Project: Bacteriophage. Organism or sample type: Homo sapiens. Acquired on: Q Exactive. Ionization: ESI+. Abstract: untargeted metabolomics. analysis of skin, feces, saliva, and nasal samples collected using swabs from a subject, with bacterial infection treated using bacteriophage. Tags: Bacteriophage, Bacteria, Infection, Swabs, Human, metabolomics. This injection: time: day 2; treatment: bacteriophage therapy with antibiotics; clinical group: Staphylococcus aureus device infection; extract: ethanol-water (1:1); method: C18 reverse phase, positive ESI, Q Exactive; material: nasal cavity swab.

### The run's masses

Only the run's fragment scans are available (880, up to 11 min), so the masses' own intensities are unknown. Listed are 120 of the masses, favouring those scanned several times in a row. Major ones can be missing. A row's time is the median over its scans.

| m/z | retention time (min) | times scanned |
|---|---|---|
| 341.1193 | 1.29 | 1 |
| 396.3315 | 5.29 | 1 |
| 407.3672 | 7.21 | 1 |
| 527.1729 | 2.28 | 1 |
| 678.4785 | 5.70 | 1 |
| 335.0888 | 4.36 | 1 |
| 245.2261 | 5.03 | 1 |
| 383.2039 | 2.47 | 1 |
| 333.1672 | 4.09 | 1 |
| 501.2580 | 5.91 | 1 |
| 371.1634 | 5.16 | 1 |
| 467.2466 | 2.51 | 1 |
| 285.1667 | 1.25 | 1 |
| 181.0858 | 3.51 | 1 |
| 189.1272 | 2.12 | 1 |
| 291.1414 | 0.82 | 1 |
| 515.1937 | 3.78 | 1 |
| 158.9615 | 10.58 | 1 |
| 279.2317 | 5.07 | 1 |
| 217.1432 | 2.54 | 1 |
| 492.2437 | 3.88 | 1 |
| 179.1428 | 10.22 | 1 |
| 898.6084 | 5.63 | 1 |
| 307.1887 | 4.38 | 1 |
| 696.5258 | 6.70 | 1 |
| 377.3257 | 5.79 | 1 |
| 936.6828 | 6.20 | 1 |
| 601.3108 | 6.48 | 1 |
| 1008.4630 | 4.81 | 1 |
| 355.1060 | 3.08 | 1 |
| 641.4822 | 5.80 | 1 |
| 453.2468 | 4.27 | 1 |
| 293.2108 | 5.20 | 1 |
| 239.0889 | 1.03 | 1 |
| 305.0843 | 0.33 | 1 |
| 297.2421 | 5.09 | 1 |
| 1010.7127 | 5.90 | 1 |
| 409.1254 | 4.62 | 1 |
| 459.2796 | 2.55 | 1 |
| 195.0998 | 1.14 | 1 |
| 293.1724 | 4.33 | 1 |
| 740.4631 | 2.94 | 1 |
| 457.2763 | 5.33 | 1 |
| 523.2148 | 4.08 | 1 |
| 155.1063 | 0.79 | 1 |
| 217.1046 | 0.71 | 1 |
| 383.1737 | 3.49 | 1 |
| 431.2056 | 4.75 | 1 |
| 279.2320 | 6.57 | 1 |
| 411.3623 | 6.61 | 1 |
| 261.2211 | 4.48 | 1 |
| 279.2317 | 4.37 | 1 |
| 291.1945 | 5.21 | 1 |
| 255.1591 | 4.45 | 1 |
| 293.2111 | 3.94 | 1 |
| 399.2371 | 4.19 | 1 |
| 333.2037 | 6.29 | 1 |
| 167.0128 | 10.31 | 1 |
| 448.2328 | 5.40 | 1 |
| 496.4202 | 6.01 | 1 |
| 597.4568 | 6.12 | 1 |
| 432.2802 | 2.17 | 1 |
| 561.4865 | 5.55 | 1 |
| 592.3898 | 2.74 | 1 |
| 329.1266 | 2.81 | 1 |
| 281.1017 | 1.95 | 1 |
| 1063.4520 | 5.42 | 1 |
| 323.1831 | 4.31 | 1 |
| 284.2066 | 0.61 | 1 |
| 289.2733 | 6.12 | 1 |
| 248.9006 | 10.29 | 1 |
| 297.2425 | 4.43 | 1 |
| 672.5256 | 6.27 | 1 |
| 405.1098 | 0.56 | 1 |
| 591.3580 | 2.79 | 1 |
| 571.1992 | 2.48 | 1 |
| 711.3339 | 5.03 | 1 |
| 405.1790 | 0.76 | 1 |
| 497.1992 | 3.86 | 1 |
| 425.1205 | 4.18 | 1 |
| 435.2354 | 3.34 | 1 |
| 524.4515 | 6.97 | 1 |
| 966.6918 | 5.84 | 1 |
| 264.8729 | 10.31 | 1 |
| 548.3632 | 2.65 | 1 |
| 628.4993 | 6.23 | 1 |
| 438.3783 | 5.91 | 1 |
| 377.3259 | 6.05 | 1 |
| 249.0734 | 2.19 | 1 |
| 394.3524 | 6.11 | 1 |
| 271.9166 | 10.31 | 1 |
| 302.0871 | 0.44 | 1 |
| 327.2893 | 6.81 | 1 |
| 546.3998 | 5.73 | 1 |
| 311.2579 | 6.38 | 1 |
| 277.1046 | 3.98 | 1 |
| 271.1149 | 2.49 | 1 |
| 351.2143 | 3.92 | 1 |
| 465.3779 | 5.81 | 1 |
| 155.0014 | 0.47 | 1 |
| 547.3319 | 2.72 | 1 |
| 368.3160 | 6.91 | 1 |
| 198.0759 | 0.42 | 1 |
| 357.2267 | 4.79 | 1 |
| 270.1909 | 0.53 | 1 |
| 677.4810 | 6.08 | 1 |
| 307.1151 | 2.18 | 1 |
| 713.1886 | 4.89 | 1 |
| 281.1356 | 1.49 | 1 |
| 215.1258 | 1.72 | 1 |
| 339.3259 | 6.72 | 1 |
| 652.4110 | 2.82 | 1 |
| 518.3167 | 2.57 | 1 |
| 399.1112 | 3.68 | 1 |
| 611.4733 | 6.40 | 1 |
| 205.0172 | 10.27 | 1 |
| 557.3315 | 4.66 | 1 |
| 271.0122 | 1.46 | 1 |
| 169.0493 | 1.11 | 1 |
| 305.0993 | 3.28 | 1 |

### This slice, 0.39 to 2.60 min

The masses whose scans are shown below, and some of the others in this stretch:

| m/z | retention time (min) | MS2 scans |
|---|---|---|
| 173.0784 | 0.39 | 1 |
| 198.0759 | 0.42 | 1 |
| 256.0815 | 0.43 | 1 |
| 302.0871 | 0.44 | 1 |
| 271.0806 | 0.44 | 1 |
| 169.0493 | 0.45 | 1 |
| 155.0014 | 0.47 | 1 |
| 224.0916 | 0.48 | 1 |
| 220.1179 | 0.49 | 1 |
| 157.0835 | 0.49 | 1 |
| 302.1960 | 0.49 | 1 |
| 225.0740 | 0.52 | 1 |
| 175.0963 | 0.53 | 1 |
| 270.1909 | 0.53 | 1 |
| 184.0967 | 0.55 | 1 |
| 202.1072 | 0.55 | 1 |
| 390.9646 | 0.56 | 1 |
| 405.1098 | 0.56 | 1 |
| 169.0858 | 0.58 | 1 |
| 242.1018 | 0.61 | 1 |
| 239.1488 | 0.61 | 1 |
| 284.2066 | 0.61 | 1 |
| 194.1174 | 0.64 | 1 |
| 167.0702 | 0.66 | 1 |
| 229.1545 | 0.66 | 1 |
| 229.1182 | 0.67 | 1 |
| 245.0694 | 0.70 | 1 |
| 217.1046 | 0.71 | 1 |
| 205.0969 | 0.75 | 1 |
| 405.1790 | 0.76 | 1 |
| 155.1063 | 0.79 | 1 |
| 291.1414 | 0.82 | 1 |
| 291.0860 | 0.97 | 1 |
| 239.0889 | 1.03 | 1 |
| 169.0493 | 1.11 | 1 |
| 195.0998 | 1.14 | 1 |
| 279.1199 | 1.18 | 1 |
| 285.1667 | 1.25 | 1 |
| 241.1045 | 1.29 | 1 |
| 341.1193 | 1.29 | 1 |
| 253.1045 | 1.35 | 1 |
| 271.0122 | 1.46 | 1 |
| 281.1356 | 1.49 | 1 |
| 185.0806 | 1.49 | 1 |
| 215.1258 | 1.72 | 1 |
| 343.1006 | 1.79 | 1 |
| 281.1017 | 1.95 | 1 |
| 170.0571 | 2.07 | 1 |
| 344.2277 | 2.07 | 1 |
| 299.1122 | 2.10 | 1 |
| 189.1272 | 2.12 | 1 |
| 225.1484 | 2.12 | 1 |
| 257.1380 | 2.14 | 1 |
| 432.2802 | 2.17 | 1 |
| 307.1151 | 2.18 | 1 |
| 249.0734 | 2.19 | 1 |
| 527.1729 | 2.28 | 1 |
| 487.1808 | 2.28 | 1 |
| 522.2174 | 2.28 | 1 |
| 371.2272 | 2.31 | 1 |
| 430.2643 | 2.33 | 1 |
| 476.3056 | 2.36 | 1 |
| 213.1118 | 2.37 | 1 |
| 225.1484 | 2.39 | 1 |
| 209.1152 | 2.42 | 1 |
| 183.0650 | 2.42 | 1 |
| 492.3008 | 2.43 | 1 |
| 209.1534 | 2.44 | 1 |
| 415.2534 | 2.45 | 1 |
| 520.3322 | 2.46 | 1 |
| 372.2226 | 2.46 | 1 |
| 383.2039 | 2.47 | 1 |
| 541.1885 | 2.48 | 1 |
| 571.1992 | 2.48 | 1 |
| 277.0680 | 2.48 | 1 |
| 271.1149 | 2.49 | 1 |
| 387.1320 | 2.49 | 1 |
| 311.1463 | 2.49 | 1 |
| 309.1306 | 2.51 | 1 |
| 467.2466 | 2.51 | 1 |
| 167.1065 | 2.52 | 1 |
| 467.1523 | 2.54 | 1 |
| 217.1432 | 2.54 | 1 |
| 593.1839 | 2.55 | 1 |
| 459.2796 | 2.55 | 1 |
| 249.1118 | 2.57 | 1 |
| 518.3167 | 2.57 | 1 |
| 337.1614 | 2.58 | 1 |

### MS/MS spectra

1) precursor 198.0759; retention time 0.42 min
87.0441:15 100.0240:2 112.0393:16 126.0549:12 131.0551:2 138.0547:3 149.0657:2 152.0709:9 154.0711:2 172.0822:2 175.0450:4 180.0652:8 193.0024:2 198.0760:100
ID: Composition C9H12NO4+; not identified further.
Fragment ions:
- m/z 198.0760 precursor
- m/z 180.0652 C9H10NO3+ (H2O lost)
- m/z 152.0709 C8H10NO2+ (CH2O2 lost)
- m/z 138.0547 C7H8NO2+ (C2H4O2 lost)
- m/z 126.0549 C6H8NO2+ (C3H4O2 lost)
- m/z 112.0393 C5H6NO2+ (C4H6O2 lost)
- m/z 87.0441 C4H7O2+

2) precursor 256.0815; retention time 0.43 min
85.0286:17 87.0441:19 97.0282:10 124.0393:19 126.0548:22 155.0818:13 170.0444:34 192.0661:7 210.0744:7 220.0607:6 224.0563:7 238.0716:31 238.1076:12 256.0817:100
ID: C11H14NO6+; most likely C11H13NO6 as [M+H]+. No structure assigned.
Fragment ions:
- m/z 256.0817 precursor
- m/z 238.0716 C11H12NO5+ (H2O lost)
- m/z 220.0607 C11H10NO4+ (2 H2O lost)
- m/z 192.0661 C10H10NO3+ (CH2O2 + H2O lost)
- m/z 170.0444 C7H8NO4+ (C4H6O2 lost)
- m/z 126.0548 C6H8NO2+
- m/z 124.0393 C6H6NO2+
- m/z 97.0282 C5H5O2+
- m/z 87.0441 C4H7O2+
- m/z 85.0286 C4H5O2+

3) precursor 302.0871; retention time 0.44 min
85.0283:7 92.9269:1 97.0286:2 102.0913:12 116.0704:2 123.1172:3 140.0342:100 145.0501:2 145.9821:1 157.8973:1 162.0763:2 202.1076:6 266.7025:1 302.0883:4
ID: Composition C12H16NO8+; not identified further.
Fragment ions:
- m/z 302.0883 precursor
- m/z 202.1076 C9H16NO4+ (C3O4 lost)
- m/z 140.0342 C6H6NO3+
- m/z 102.0913 C5H12NO+
- m/z 85.0283 C4H5O2+

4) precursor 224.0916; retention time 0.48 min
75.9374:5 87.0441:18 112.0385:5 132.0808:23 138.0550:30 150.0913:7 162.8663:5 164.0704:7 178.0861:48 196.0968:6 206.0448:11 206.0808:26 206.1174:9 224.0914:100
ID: C11H14NO4+; most likely C11H13NO4 as [M+H]+. No structure assigned.
Structure candidates for C11H13NO4 [M+H]+, most likely first:
- 2-[[carboxy(phenyl)methyl]amino]propanoic acid, CC(NC(C(=O)O)c1ccccc1)C(=O)O, p=0.13
- something else, p=0.87
Fragment ions:
- m/z 224.0914 precursor
- m/z 206.0808 C11H12NO3+ (H2O lost)
- m/z 196.0968 C10H14NO3+ (CO lost)
- m/z 178.0861 C10H12NO2+ (CH2O2 lost)
- m/z 164.0704 C9H10NO2+ (C2H4O2 lost)
- m/z 150.0913 C9H12NO+ (C2H2O3 lost)
- m/z 138.0550 C7H8NO2+ (C4H6O2 lost)
- m/z 132.0808 C9H10N+ (C2H4O4 lost)
- m/z 112.0385 C5H6NO2+
- m/z 87.0441 C4H7O2+

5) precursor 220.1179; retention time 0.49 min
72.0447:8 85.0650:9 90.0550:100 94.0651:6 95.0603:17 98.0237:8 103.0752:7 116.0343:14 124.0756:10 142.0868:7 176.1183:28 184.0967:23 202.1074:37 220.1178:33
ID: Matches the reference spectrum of pantothenic acid. Formula C9H17NO5, ion [M+H]+, structure CC(C)(CO)C(O)C(=O)NCCC(=O)O. Class: Organooxygen compounds.
Fragment ions:
- m/z 220.1178 precursor
- m/z 202.1074 C9H16NO4+ (H2O lost)
- m/z 184.0967 C9H14NO3+ (2 H2O lost)
- m/z 142.0868 C7H12NO2+ (C2H6O3 lost)
- m/z 124.0756 C7H10NO+
- m/z 116.0343 C4H6NO3+ (*C(=O)NCCC(=O)O)
- m/z 103.0752 C5H11O2+ (*C(O)C(C)(C)CO)
- m/z 98.0237 C4H4NO2+
- m/z 90.0550 C3H8NO2+
- m/z 85.0650 C5H9O+
- m/z 72.0447 C3H6NO+

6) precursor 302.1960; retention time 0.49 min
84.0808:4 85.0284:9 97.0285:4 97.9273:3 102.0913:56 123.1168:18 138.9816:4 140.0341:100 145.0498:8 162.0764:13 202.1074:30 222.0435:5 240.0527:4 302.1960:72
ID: Composition C15H28NO5+; not identified further.
Structure candidates for C15H27NO5 [M+H]+, most likely first:
- CC1(C)CC(O)CC(C)(C)N1CCOC(=O)CCC(=O)O, p=0.17
- CC1(C)CC(OC(=O)CCC(=O)O)CC(C)(C)N1CCO, p=0.05
- something else, p=0.78
Fragment ions:
- m/z 302.1960 precursor
- m/z 202.1074 C9H16NO4+
- m/z 162.0764 C6H12NO4+
- m/z 145.0498 C6H9O4+
- m/z 140.0341 C6H6NO3+
- m/z 123.1168 C9H15+
- m/z 102.0913 C5H12NO+
- m/z 85.0284 C4H5O2+
- m/z 84.0808 C5H10N+

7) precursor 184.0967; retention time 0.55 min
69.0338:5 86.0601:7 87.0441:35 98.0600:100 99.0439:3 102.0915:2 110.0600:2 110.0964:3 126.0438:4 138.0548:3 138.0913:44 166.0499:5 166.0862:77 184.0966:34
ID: Composition C9H14NO3+; not identified further.
Fragment ions:
- m/z 184.0966 precursor
- m/z 166.0862 C9H12NO2+ (H2O lost)
- m/z 138.0913 C8H12NO+ (CH2O2 lost)
- m/z 98.0600 C5H8NO+ (C4H6O2 lost)
- m/z 87.0441 C4H7O2+ (C5H7NO lost)
- m/z 86.0601 C4H8NO+ (C5H6O2 lost)
- m/z 69.0338 C4H5O+

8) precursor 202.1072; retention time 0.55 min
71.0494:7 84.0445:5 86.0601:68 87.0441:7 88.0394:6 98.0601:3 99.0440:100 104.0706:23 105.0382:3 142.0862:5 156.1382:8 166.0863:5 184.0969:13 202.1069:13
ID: Composition C9H16NO4+; not identified further.
Fragment ions:
- m/z 202.1069 precursor
- m/z 184.0969 C9H14NO3+ (H2O lost)
- m/z 166.0863 C9H12NO2+ (2 H2O lost)
- m/z 142.0862 C7H12NO2+ (C2H4O2 lost)
- m/z 104.0706 C4H10NO2+ (C5H6O2 lost)
- m/z 99.0440 C5H7O2+
- m/z 88.0394 C3H6NO2+
- m/z 87.0441 C4H7O2+
- m/z 86.0601 C4H8NO+
- m/z 84.0445 C4H6NO+
- m/z 71.0494 C4H7O+

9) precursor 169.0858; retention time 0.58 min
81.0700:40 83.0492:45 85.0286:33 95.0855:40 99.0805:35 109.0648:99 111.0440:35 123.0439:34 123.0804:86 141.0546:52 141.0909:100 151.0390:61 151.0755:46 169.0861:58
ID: C9H13O3+; most likely C9H12O3 as [M+H]+. No structure assigned.
Structure candidates for C9H12O3 [M+H]+, most likely first:
- Epoxyoxophorone, CC1(C)CC(=O)C2OC2(C)C1=O, p=0.40
- 2-ethylidene-3-(2-oxoethyl)pentanedial, CC=C(C=O)C(CC=O)CC=O, p=0.05
- 3-methyl-4,7-dioxooct-2-enal, CC(=O)CCC(=O)C(C)=CC=O, p=0.05
- CC1(C)CC(=O)C2OC2(C=O)C1, p=0.04
- something else, p=0.46
Fragment ions:
- m/z 169.0861 precursor
- m/z 151.0755 C9H11O2+ (H2O lost)
- m/z 141.0909 C8H13O2+ (CO lost)
- m/z 141.0546 C7H9O3+ (C2H4 lost)
- m/z 123.0804 C8H11O+ (CH2O2 lost)
- m/z 123.0439 C7H7O2+ (C2H6O lost)
- m/z 111.0440 C6H7O2+ (C3H6O lost)
- m/z 109.0648 C7H9O+ (C2H4O2 lost)
- m/z 99.0805 C6H11O+ (C3H2O2 lost)
- m/z 95.0855 C7H11+ (C2H2O3 lost)
- m/z 85.0286 C4H5O2+ (C5H8O lost)
- m/z 83.0492 C5H7O+ (C4H6O2 lost)
- m/z 81.0700 C6H9+ (C3H4O3 lost)

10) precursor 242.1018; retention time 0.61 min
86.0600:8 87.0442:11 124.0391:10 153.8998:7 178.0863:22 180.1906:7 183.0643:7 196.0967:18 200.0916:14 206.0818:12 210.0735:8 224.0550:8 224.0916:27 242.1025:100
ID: Composition C11H16NO5+; not identified further.
Fragment ions:
- m/z 242.1025 precursor
- m/z 224.0916 C11H14NO4+ (H2O lost)
- m/z 206.0818 C11H12NO3+ (2 H2O lost)
- m/z 200.0916 C9H14NO4+ (C2H2O lost)
- m/z 196.0967 C10H14NO3+ (CH2O2 lost)
- m/z 183.0643 C9H11O4+ (C2H5NO lost)
- m/z 178.0863 C10H12NO2+ (CH2O2 + H2O lost)
- m/z 124.0391 C6H6NO2+
- m/z 87.0442 C4H7O2+
- m/z 86.0600 C4H8NO+

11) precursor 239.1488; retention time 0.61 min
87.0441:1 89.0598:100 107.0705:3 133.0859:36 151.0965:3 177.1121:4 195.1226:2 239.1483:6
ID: Composition C10H23O6+; not identified further. Class: Organooxygen compounds. Possibly formed in the source.
Fragment ions:
- m/z 239.1483 precursor
- m/z 133.0859 C6H13O3+
- m/z 89.0598 C4H9O2+

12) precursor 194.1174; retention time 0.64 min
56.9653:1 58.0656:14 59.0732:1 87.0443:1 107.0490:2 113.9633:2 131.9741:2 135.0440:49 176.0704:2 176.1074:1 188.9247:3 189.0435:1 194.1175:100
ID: C11H16NO2+; most likely C11H16NO2 as [M]+. No structure assigned.
Structure candidates for C11H16NO2 [M]+, most likely first:
- (4-carboxyphenyl)methyl-trimethylazanium, C[N+](C)(C)Cc1ccc(C(=O)O)cc1, p=0.51
- (3-carboxyphenyl)methyl-trimethylazanium, C[N+](C)(C)Cc1cccc(C(=O)O)c1, p=0.06
- something else, p=0.43
Fragment ions:
- m/z 194.1175 precursor
- m/z 135.0440 C8H7O2+ (C3H9N lost)
- m/z 107.0490 C7H7O+ (C4H9NO lost)
- m/z 58.0656 C3H8N+

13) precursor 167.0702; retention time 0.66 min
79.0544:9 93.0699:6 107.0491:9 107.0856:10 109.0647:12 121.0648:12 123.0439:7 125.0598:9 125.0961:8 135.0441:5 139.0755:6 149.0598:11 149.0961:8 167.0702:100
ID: Composition C9H11O3+; not identified further. Possibly formed in the source.
Fragment ions:
- m/z 167.0702 precursor
- m/z 149.0598 C9H9O2+ (H2O lost)
- m/z 139.0755 C8H11O2+ (CO lost)
- m/z 135.0441 C8H7O2+ (CH4O lost)
- m/z 125.0598 C7H9O2+ (C2H2O lost)
- m/z 123.0439 C7H7O2+ (C2H4O lost)
- m/z 121.0648 C8H9O+ (CH2O2 lost)
- m/z 109.0647 C7H9O+ (C2H2O2 lost)
- m/z 107.0491 C7H7O+ (C2H4O2 lost)
- m/z 93.0699 C7H9+ (C2H2O3 lost)
- m/z 79.0544 C6H7+ (C3H4O3 lost)

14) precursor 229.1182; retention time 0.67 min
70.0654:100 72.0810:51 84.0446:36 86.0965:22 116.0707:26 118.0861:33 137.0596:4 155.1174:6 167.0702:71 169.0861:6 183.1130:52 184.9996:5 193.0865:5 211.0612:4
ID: C10H17N2O4+; most likely C10H16N2O4 as [M+H]+. No structure assigned. Class: Carboxylic acids and derivatives.
Fragment ions:
- m/z 183.1130 C9H15N2O2+ (CH2O2 lost)
- m/z 169.0861 C9H13O3+ (CH4N2O lost)
- m/z 167.0702 C9H11O3+ (CH6N2O lost)
- m/z 155.1174 C8H15N2O+ (C2H2O3 lost)
- m/z 118.0861 C5H12NO2+
- m/z 116.0707 C5H10NO2+
- m/z 86.0965 C5H12N+
- m/z 84.0446 C4H6NO+
- m/z 72.0810 C4H10N+
- m/z 70.0654 C4H8N+

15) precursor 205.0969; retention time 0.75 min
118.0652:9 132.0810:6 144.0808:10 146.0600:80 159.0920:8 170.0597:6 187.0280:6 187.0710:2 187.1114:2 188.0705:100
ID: Putatively Tryptophan (C11H12N2O2, [M+H]+): NC(Cc1c[nH]c2ccccc12)C(=O)O Alternative with the same formula: O=C(O)CNCc1c[nH]c2ccccc12. Compound class: Indoles and derivatives.
Fragment ions:
- m/z 188.0705 C11H10NO2+ (NH3 lost)
- m/z 170.0597 C11H8NO+ (H2O + NH3 lost)
- m/z 159.0920 C10H11N2+ (CH2O2 lost)
- m/z 146.0600 C9H8NO+ (C2H5NO lost)
- m/z 144.0808 C10H10N+ (CH3NO2 lost)
- m/z 132.0810 C9H10N+ (C2H3NO2 lost)
- m/z 118.0652 C8H8N+ (C3H5NO2 lost)

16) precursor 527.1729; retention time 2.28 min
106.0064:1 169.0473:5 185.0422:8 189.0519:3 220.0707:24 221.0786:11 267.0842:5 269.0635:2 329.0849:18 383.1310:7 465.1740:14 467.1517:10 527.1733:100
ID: C22H32NaO13+; most likely C22H32O13 as [M+Na]+. No structure assigned. Class: Saccharolipids.
Structure candidates for C22H32O13 [M+Na]+, most likely first:
- COc1cc(CCO)cc(OC)c1OC1OC(COC(=O)CC(C)(O)CC(=O)O)C(O)C(O)C1O (in silico), p=0.10
- COc1cc(CC(O)CO)ccc1OC1OC(COC(=O)CC(C)(O)CC(=O)O)C(O)C(O)C1O (in silico), p=0.04
- something else, p=0.86
Fragment ions:
- m/z 527.1733 precursor
- m/z 467.1517 C20H28NaO11+ (C2H4O2 lost)
- m/z 465.1740 C21H30NaO10+ (CH2O3 lost)
- m/z 383.1310 C16H24NaO9+
- m/z 329.0849 C12H18NaO9+
- m/z 269.0635 C10H14NaO7+
- m/z 267.0842 C11H16NaO6+
- m/z 221.0786 C10H14NaO4+
- m/z 220.0707 C10H13NaO4+•
- m/z 189.0519 C9H10NaO3+
- m/z 185.0422 C6H10NaO5+
- m/z 169.0473 C6H10NaO4+

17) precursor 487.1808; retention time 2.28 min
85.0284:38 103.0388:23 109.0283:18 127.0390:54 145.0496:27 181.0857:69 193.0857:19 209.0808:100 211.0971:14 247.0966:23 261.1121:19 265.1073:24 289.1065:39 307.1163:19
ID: Composition C22H31O12+; not identified further.
Fragment ions:
- m/z 289.1065 C16H17O5+
- m/z 265.1073 C14H17O5+
- m/z 261.1121 C15H17O4+
- m/z 247.0966 C14H15O4+
- m/z 211.0971 C11H15O4+
- m/z 209.0808 C11H13O4+
- m/z 193.0857 C11H13O3+
- m/z 181.0857 C10H13O3+
- m/z 145.0496 C6H9O4+
- m/z 127.0390 C6H7O3+
- m/z 109.0283 C6H5O2+
- m/z 103.0388 C4H7O3+
- m/z 85.0284 C4H5O2+

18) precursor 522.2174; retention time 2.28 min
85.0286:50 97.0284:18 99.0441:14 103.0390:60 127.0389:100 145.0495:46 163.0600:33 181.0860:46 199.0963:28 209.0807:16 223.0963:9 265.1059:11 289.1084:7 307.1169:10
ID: Elutes with scan 16, and together they fit one molecule, C22H32O13, as [M+Na]+ there and [M+NH4]+ here. So this ion is probably C22H36NO13+.
Fragment ions:
- m/z 223.0963 C12H15O4+
- m/z 209.0807 C11H13O4+
- m/z 199.0963 C10H15O4+
- m/z 181.0860 C10H13O3+
- m/z 163.0600 C6H11O5+
- m/z 145.0495 C6H9O4+
- m/z 127.0389 C6H7O3+
- m/z 103.0390 C4H7O3+
- m/z 99.0441 C5H7O2+
- m/z 97.0284 C5H5O2+
- m/z 85.0286 C4H5O2+

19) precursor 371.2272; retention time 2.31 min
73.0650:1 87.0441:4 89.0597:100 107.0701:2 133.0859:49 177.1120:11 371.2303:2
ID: Composition C16H35O9+; not identified further. Class: Organooxygen compounds.
Fragment ions:
- m/z 371.2303 precursor
- m/z 177.1120 C8H17O4+
- m/z 133.0859 C6H13O3+
- m/z 89.0597 C4H9O2+
- m/z 87.0441 C4H7O2+

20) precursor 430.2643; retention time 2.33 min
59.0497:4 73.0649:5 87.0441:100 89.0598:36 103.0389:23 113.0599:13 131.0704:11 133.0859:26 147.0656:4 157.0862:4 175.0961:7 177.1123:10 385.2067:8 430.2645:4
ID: C18H40NO10+; most likely C18H36O10 as [M+NH4]+. No structure assigned.
Structure candidates for C18H36O10 [M+NH4]+, most likely first:
- CC(=O)OCCOCCOCCOCCOCCOCCOCCOCCO (in silico), p=0.19
- OCCOCCOCCOC=COCCOCCOCCOCCOCCO, p=0.04
- something else, p=0.77
Fragment ions:
- m/z 430.2645 precursor
- m/z 385.2067 C16H33O10+ (C2H7N lost)
- m/z 177.1123 C8H17O4+
- m/z 175.0961 C8H15O4+
- m/z 157.0862 C8H13O3+
- m/z 133.0859 C6H13O3+
- m/z 131.0704 C6H11O3+
- m/z 113.0599 C6H9O2+
- m/z 103.0389 C4H7O3+
- m/z 89.0598 C4H9O2+
- m/z 87.0441 C4H7O2+
- m/z 73.0649 C4H9O+

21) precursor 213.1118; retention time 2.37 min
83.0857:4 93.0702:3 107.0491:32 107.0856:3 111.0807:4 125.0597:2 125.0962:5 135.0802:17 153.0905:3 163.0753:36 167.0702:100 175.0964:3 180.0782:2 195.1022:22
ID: Composition C11H17O4+; not identified further. Class: Phenols.
Fragment ions:
- m/z 195.1022 C11H15O3+ (H2O lost)
- m/z 167.0702 C9H11O3+ (C2H6O lost)
- m/z 163.0753 C10H11O2+
- m/z 135.0802 C9H11O+ (C2H6O3 lost)
- m/z 125.0962 C8H13O+ (C3H4O3 lost)
- m/z 111.0807 C7H11O+
- m/z 107.0491 C7H7O+
- m/z 83.0857 C6H11+

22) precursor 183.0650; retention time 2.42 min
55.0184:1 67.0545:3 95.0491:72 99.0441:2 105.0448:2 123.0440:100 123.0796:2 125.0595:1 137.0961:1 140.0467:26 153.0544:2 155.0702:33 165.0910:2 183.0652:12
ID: C9H11O4+; most likely C9H10O4 as [M+H]+. No structure assigned.
Structure candidates for C9H10O4 [M+H]+, most likely first:
- Syringaldehyde, COc1cc(C=O)cc(OC)c1O, p=0.28
- 5-hydroxy-2,4-dimethoxybenzaldehyde, COc1cc(OC)c(C=O)cc1O, p=0.03
- 4-hydroxy-2,5-dimethoxybenzaldehyde, COc1cc(C=O)c(OC)cc1O, p=0.03
- something else, p=0.66
Fragment ions:
- m/z 183.0652 precursor
- m/z 155.0702 C8H11O3+ (CO lost)
- m/z 140.0467 C7H8O3+•
- m/z 123.0440 C7H7O2+ (C2H4O2 lost)
- m/z 95.0491 C6H7O+ (C3H4O3 lost)

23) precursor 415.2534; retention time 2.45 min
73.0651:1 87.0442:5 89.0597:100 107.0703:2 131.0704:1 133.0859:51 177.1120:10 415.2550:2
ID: Composition C18H39O10+; not identified further. Class: Organooxygen compounds.
Fragment ions:
- m/z 415.2550 precursor
- m/z 177.1120 C8H17O4+
- m/z 133.0859 C6H13O3+
- m/z 89.0597 C4H9O2+
- m/z 87.0442 C4H7O2+

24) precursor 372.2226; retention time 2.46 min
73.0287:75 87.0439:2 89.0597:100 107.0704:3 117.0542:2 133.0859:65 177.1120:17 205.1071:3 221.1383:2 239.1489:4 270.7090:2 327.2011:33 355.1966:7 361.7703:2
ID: C15H34NO9+; most likely C15H30O9 as [M+NH4]+. No structure assigned.
Structure candidates for C15H30O9 [M+NH4]+, most likely first:
- O=COCCOCCOCCOCCOCCOCCOCCO (in silico), p=0.22
- O=C(O)CCOCCOCCOCCOCCOCCOCCO, p=0.05
- something else, p=0.73
Fragment ions:
- m/z 355.1966 C15H31O9+ (NH3 lost)
- m/z 327.2011 C14H31O8+ (CH3NO lost)
- m/z 239.1489 C10H23O6+
- m/z 177.1120 C8H17O4+
- m/z 133.0859 C6H13O3+
- m/z 89.0597 C4H9O2+
- m/z 73.0287 C3H5O2+

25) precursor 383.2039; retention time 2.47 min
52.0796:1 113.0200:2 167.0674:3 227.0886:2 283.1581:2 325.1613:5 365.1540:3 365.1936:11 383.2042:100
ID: C18H32NaO7+; most likely C18H32O7 as [M+Na]+. No structure assigned.
Fragment ions:
- m/z 383.2042 precursor
- m/z 365.1936 C18H30NaO6+ (H2O lost)
- m/z 325.1613 C15H26NaO6+ (C3H6O lost)
- m/z 227.0886 C9H16NaO5+
- m/z 167.0674 C7H12NaO3+
- m/z 113.0200 C3H6NaO3+

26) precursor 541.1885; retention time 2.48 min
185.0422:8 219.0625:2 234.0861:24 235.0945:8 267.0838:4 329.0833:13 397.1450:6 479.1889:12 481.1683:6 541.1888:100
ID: C23H34NaO13+; most likely C23H34O13 as [M+Na]+. No structure assigned. Class: Saccharolipids.
Structure candidates for C23H34O13 [M+Na]+, most likely first:
- COc1cc(CCCO)cc(OC)c1OC1OC(COC(=O)CC(C)(O)CC(=O)O)C(O)C(O)C1O (in silico), p=0.21
- something else, p=0.79
Fragment ions:
- m/z 541.1888 precursor
- m/z 481.1683 C21H30NaO11+ (C2H4O2 lost)
- m/z 479.1889 C22H32NaO10+ (CH2O3 lost)
- m/z 329.0833 C12H18NaO9+
- m/z 267.0838 C11H16NaO6+
- m/z 235.0945 C11H16NaO4+
- m/z 234.0861 C11H15NaO4+•
- m/z 219.0625 C10H12NaO4+
- m/z 185.0422 C6H10NaO5+

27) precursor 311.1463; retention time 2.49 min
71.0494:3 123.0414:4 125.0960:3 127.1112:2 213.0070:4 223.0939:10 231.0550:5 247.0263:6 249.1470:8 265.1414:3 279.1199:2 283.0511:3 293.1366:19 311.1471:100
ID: C14H24NaO6+; most likely C14H24O6 as [M+Na]+. No structure assigned.
Structure candidates for C14H24O6 [M+Na]+, most likely first:
- CC(=O)C1(C)OC(C)(C(O)C(C)C(=O)O)CC(C)C1O, p=0.19
- 9,10,13-trihydroxy-8-methoxytrideca-6,11-dienoic acid, COC(C=CCCCCC(=O)O)C(O)C(O)C=CCO, p=0.05
- 3,10-dihydroxy-4,9-dimethyldodec-6-enedioic acid, CC(CC=CCC(C)C(O)CC(=O)O)C(O)CC(=O)O, p=0.04
- something else, p=0.72
Fragment ions:
- m/z 311.1471 precursor
- m/z 293.1366 C14H22NaO5+ (H2O lost)
- m/z 279.1199 C13H20NaO5+ (CH4O lost)
- m/z 265.1414 C13H22NaO4+ (CH2O2 lost)
- m/z 249.1470 C13H22NaO3+ (CH2O3 lost)
- m/z 223.0939 C10H16NaO4+ (C4H8O2 lost)
- m/z 127.1112 C8H15O+
- m/z 125.0960 C8H13O+
- m/z 123.0414 C5H8NaO2+
- m/z 71.0494 C4H7O+

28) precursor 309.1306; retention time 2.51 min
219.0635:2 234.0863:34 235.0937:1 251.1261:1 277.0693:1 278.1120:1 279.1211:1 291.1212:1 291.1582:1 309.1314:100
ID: C14H22NaO6+; most likely C14H22O6 as [M+Na]+. No structure assigned. Class: Benzene and substituted derivatives.
Structure candidates for C14H22O6 [M+Na]+, most likely first:
- COc1cc(CCCO)cc(OC)c1OC(CO)CO, p=0.48
- something else, p=0.52
Fragment ions:
- m/z 309.1314 precursor
- m/z 235.0937 C11H16NaO4+ (C3H6O2 lost)
- m/z 234.0863 C11H15NaO4+•
- m/z 219.0635 C10H12NaO4+ (C4H10O2 lost)

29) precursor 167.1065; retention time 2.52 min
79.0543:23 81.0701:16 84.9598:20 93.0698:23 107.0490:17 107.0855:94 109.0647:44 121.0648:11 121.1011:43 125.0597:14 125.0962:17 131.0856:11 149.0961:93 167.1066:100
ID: Composition C10H15O2+; not identified further.
Fragment ions:
- m/z 167.1066 precursor
- m/z 149.0961 C10H13O+ (H2O lost)
- m/z 131.0856 C10H11+ (2 H2O lost)
- m/z 125.0962 C8H13O+ (C2H2O lost)
- m/z 125.0597 C7H9O2+ (C3H6 lost)
- m/z 121.1011 C9H13+ (CH2O2 lost)
- m/z 121.0648 C8H9O+ (C2H6O lost)
- m/z 109.0647 C7H9O+ (C3H6O lost)
- m/z 107.0855 C8H11+ (C2H4O2 lost)
- m/z 107.0490 C7H7O+ (C3H8O lost)
- m/z 93.0698 C7H9+ (C3H6O2 lost)
- m/z 81.0701 C6H9+ (C4H6O2 lost)
- m/z 79.0543 C6H7+ (C4H8O2 lost)

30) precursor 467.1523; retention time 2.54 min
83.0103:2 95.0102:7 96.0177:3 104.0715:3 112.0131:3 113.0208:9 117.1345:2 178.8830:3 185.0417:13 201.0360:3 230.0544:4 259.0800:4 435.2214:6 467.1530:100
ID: C20H28NaO11+; most likely C20H28O11 as [M+Na]+. No structure assigned.
Structure candidates for C20H28O11 [M+Na]+, most likely first:
- COC(=O)C=Cc1ccc(OC(CO)COC2OC(CO)C(O)C(O)C2O)c(OC)c1 (in silico), p=0.11
- something else, p=0.89
Fragment ions:
- m/z 467.1530 precursor
- m/z 230.0544 C11H11NaO4+•
- m/z 201.0360 C6H10NaO6+
- m/z 185.0417 C6H10NaO5+
- m/z 113.0208 C3H6NaO3+
- m/z 95.0102 C3H4NaO2+
- m/z 83.0103 C2H4NaO2+

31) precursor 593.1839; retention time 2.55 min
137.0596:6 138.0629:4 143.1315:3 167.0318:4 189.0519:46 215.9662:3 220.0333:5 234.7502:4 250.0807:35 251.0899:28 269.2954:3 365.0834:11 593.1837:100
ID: C26H34NaO14+; most likely C26H34O14 as [M+Na]+. No structure assigned. Class: Tannins.
Structure candidates for C26H34O14 [M+Na]+, most likely first:
- COc1cc(C(=O)OCC2OC(Oc3c(OC)cc(CC(O)CO)cc3OC)C(O)C(O)C2O)cc(OC)c1O (in silico), p=0.19
- something else, p=0.81
Fragment ions:
- m/z 593.1837 precursor
- m/z 365.0834 C15H18NaO9+
- m/z 251.0899 C11H16NaO5+
- m/z 250.0807 C11H15NaO5+•
- m/z 220.0333 C9H9NaO5+•
- m/z 189.0519 C9H10NaO3+
- m/z 167.0318 C6H8NaO4+
- m/z 137.0596 C8H9O2+

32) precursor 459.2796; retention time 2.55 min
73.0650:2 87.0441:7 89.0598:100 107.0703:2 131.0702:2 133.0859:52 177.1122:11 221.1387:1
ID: C20H42O11, seen as [M+H]+; assigned to decaethylene glycol, OCCOCCOCCOCCOCCOCCOCCOCCOCCOCCO. Class: Organooxygen compounds.
Structure candidates for C20H42O11 [M+H]+, most likely first:
- decaethylene glycol, OCCOCCOCCOCCOCCOCCOCCOCCOCCOCCO, p=0.92
- something else, p=0.08
Fragment ions:
- m/z 177.1122 C8H17O4+ (*CCOCCOCCOCCO)
- m/z 133.0859 C6H13O3+ (*CCOCCOCCO)
- m/z 89.0598 C4H9O2+ (*CCOCCO)
- m/z 87.0441 C4H7O2+

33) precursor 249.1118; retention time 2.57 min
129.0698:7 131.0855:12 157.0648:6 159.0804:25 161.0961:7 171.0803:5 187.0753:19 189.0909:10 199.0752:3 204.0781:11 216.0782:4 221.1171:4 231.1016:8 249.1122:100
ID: Composition C14H17O4+; not identified further.
Fragment ions:
- m/z 249.1122 precursor
- m/z 231.1016 C14H15O3+ (H2O lost)
- m/z 221.1171 C13H17O3+ (CO lost)
- m/z 216.0782 C13H12O3+•
- m/z 204.0781 C12H12O3+•
- m/z 199.0752 C13H11O2+
- m/z 189.0909 C12H13O2+ (C2H4O2 lost)
- m/z 187.0753 C12H11O2+ (C2H6O2 lost)
- m/z 171.0803 C12H11O+ (C2H6O3 lost)
- m/z 161.0961 C11H13O+ (C3H4O3 lost)
- m/z 159.0804 C11H11O+ (C3H6O3 lost)
- m/z 157.0648 C11H9O+ (C3H8O3 lost)
- m/z 131.0855 C10H11+
- m/z 129.0698 C10H9+

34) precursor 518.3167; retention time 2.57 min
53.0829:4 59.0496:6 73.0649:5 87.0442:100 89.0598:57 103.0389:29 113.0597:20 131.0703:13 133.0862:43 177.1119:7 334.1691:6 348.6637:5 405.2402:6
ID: C22H48NO12+; most likely C22H44O12 as [M+NH4]+. No structure assigned.
Structure candidates, most likely first:
- COC(=O)CCOCCOCCOCCOCCOCCOCCOCCOCCOCCO as [M+NH4]+, p=0.10
- OCCOCCOCCOCCOCCOC=COCCOCCOCCOCCOCCO as [M+NH4]+ (in silico), p=0.07
- NOCCOCCOCCOCCOCCOCCOCCOCCOCCOCCOCCO as [M+H]+, p=0.03
- something else, p=0.80
Fragment ions:
- m/z 177.1119 C8H17O4+
- m/z 133.0862 C6H13O3+
- m/z 131.0703 C6H11O3+
- m/z 113.0597 C6H9O2+
- m/z 103.0389 C4H7O3+
- m/z 89.0598 C4H9O2+
- m/z 87.0442 C4H7O2+
- m/z 73.0649 C4H9O+
- m/z 59.0496 C3H7O+

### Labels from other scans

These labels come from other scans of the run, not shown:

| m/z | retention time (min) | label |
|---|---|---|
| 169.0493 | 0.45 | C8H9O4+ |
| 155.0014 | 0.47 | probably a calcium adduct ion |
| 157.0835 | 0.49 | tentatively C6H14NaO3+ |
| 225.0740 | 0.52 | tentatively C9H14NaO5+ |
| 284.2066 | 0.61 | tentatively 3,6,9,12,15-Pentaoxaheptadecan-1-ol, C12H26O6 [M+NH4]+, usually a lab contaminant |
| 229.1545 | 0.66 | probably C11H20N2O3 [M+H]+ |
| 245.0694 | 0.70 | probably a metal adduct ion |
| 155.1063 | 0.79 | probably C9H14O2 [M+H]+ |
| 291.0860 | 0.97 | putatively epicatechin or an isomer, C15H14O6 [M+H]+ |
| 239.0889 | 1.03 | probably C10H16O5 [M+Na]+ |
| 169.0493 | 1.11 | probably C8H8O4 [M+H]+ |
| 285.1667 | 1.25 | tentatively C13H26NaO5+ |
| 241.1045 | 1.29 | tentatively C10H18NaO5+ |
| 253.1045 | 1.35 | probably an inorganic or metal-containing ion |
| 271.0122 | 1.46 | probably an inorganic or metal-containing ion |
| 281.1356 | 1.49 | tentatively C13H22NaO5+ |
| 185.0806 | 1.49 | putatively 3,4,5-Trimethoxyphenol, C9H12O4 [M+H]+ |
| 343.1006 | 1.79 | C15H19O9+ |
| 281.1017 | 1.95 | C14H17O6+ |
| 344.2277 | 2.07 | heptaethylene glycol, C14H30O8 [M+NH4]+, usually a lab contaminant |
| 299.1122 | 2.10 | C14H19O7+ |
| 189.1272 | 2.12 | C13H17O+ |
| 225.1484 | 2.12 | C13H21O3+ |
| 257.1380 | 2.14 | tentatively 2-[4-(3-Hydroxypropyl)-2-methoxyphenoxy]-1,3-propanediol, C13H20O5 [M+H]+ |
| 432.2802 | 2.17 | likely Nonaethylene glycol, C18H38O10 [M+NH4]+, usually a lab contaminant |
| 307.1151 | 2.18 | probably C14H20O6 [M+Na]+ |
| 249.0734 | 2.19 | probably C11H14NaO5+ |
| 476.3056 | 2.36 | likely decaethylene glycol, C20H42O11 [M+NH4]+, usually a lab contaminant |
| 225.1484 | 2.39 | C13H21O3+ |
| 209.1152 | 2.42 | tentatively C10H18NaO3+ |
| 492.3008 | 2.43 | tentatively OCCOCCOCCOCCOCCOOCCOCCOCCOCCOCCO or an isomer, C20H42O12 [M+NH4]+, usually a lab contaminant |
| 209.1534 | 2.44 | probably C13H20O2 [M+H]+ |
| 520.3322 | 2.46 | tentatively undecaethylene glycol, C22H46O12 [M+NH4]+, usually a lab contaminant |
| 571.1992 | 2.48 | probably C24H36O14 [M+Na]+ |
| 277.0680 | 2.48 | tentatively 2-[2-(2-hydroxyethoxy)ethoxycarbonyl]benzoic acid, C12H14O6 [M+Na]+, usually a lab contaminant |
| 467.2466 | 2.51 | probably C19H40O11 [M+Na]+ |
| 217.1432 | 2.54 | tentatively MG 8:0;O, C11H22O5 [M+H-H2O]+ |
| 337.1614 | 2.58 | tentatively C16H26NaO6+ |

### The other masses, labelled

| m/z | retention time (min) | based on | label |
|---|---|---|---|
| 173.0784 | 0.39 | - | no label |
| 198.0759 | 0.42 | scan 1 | C9H12NO4+ |
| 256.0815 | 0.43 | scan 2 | probably C11H13NO6 [M+H]+ |
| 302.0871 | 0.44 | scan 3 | C12H16NO8+ |
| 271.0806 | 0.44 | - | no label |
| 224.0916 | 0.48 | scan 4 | probably C11H13NO4 [M+H]+ |
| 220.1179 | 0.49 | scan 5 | putatively pantothenic acid, C9H17NO5 [M+H]+ |
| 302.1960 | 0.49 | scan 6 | C15H28NO5+ |
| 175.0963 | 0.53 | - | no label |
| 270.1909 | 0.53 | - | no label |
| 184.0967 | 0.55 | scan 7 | C9H14NO3+ |
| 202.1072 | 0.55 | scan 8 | C9H16NO4+ |
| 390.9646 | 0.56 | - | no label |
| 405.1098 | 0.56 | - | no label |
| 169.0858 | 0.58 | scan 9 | probably C9H12O3 [M+H]+ |
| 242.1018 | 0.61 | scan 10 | C11H16NO5+ |
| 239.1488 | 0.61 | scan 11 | C10H23O6+ |
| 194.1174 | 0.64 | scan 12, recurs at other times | probably C11H16NO2 [M]+ (perhaps background, or a peak's tail) |
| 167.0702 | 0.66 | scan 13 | C9H11O3+ |
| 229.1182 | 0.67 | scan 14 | probably C10H16N2O4 [M+H]+ |
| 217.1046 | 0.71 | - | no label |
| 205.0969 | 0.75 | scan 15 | putatively Tryptophan or an isomer, C11H12N2O2 [M+H]+ |
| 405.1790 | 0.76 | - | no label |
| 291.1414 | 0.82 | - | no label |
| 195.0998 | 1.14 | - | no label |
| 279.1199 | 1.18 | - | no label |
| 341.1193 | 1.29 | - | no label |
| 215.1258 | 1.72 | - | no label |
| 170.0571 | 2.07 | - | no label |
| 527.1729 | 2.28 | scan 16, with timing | probably [M+Na]+ of the molecule that gives 522.2174 (C22H32O13) |
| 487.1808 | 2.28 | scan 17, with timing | probably [M+H-H2O]+ of the molecule that gives 522.2174 (C22H32O13) |
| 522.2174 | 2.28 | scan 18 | probably C22H32O13 [M+NH4]+ |
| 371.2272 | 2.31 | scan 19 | C16H35O9+ |
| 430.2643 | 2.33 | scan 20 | probably C18H36O10 [M+NH4]+ |
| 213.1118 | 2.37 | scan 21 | C11H17O4+ |
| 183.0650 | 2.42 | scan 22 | probably C9H10O4 [M+H]+ |
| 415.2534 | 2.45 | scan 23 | C18H39O10+ |
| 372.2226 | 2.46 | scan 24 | probably C15H30O9 [M+NH4]+ |
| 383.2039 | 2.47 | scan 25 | probably C18H32O7 [M+Na]+ |
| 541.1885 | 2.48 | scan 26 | probably C23H34O13 [M+Na]+ |
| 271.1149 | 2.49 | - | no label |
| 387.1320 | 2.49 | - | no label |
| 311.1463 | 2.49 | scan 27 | probably C14H24O6 [M+Na]+ |
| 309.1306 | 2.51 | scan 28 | probably C14H22O6 [M+Na]+ |
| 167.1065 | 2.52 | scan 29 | C10H15O2+ |
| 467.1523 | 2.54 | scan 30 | probably C20H28O11 [M+Na]+ |
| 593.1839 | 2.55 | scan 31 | probably C26H34O14 [M+Na]+ |
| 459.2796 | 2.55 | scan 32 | decaethylene glycol, C20H42O11 [M+H]+, usually a lab contaminant |
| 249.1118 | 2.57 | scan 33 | C14H17O4+ |
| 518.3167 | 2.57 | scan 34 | probably C22H44O12 [M+NH4]+ |

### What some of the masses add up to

- At 2.28 min, 3 masses probably come from one molecule, C22H32O13: 522.2174 [M+NH4]+, 527.1729 [M+Na]+ and 487.1808 [M+H-H2O]+.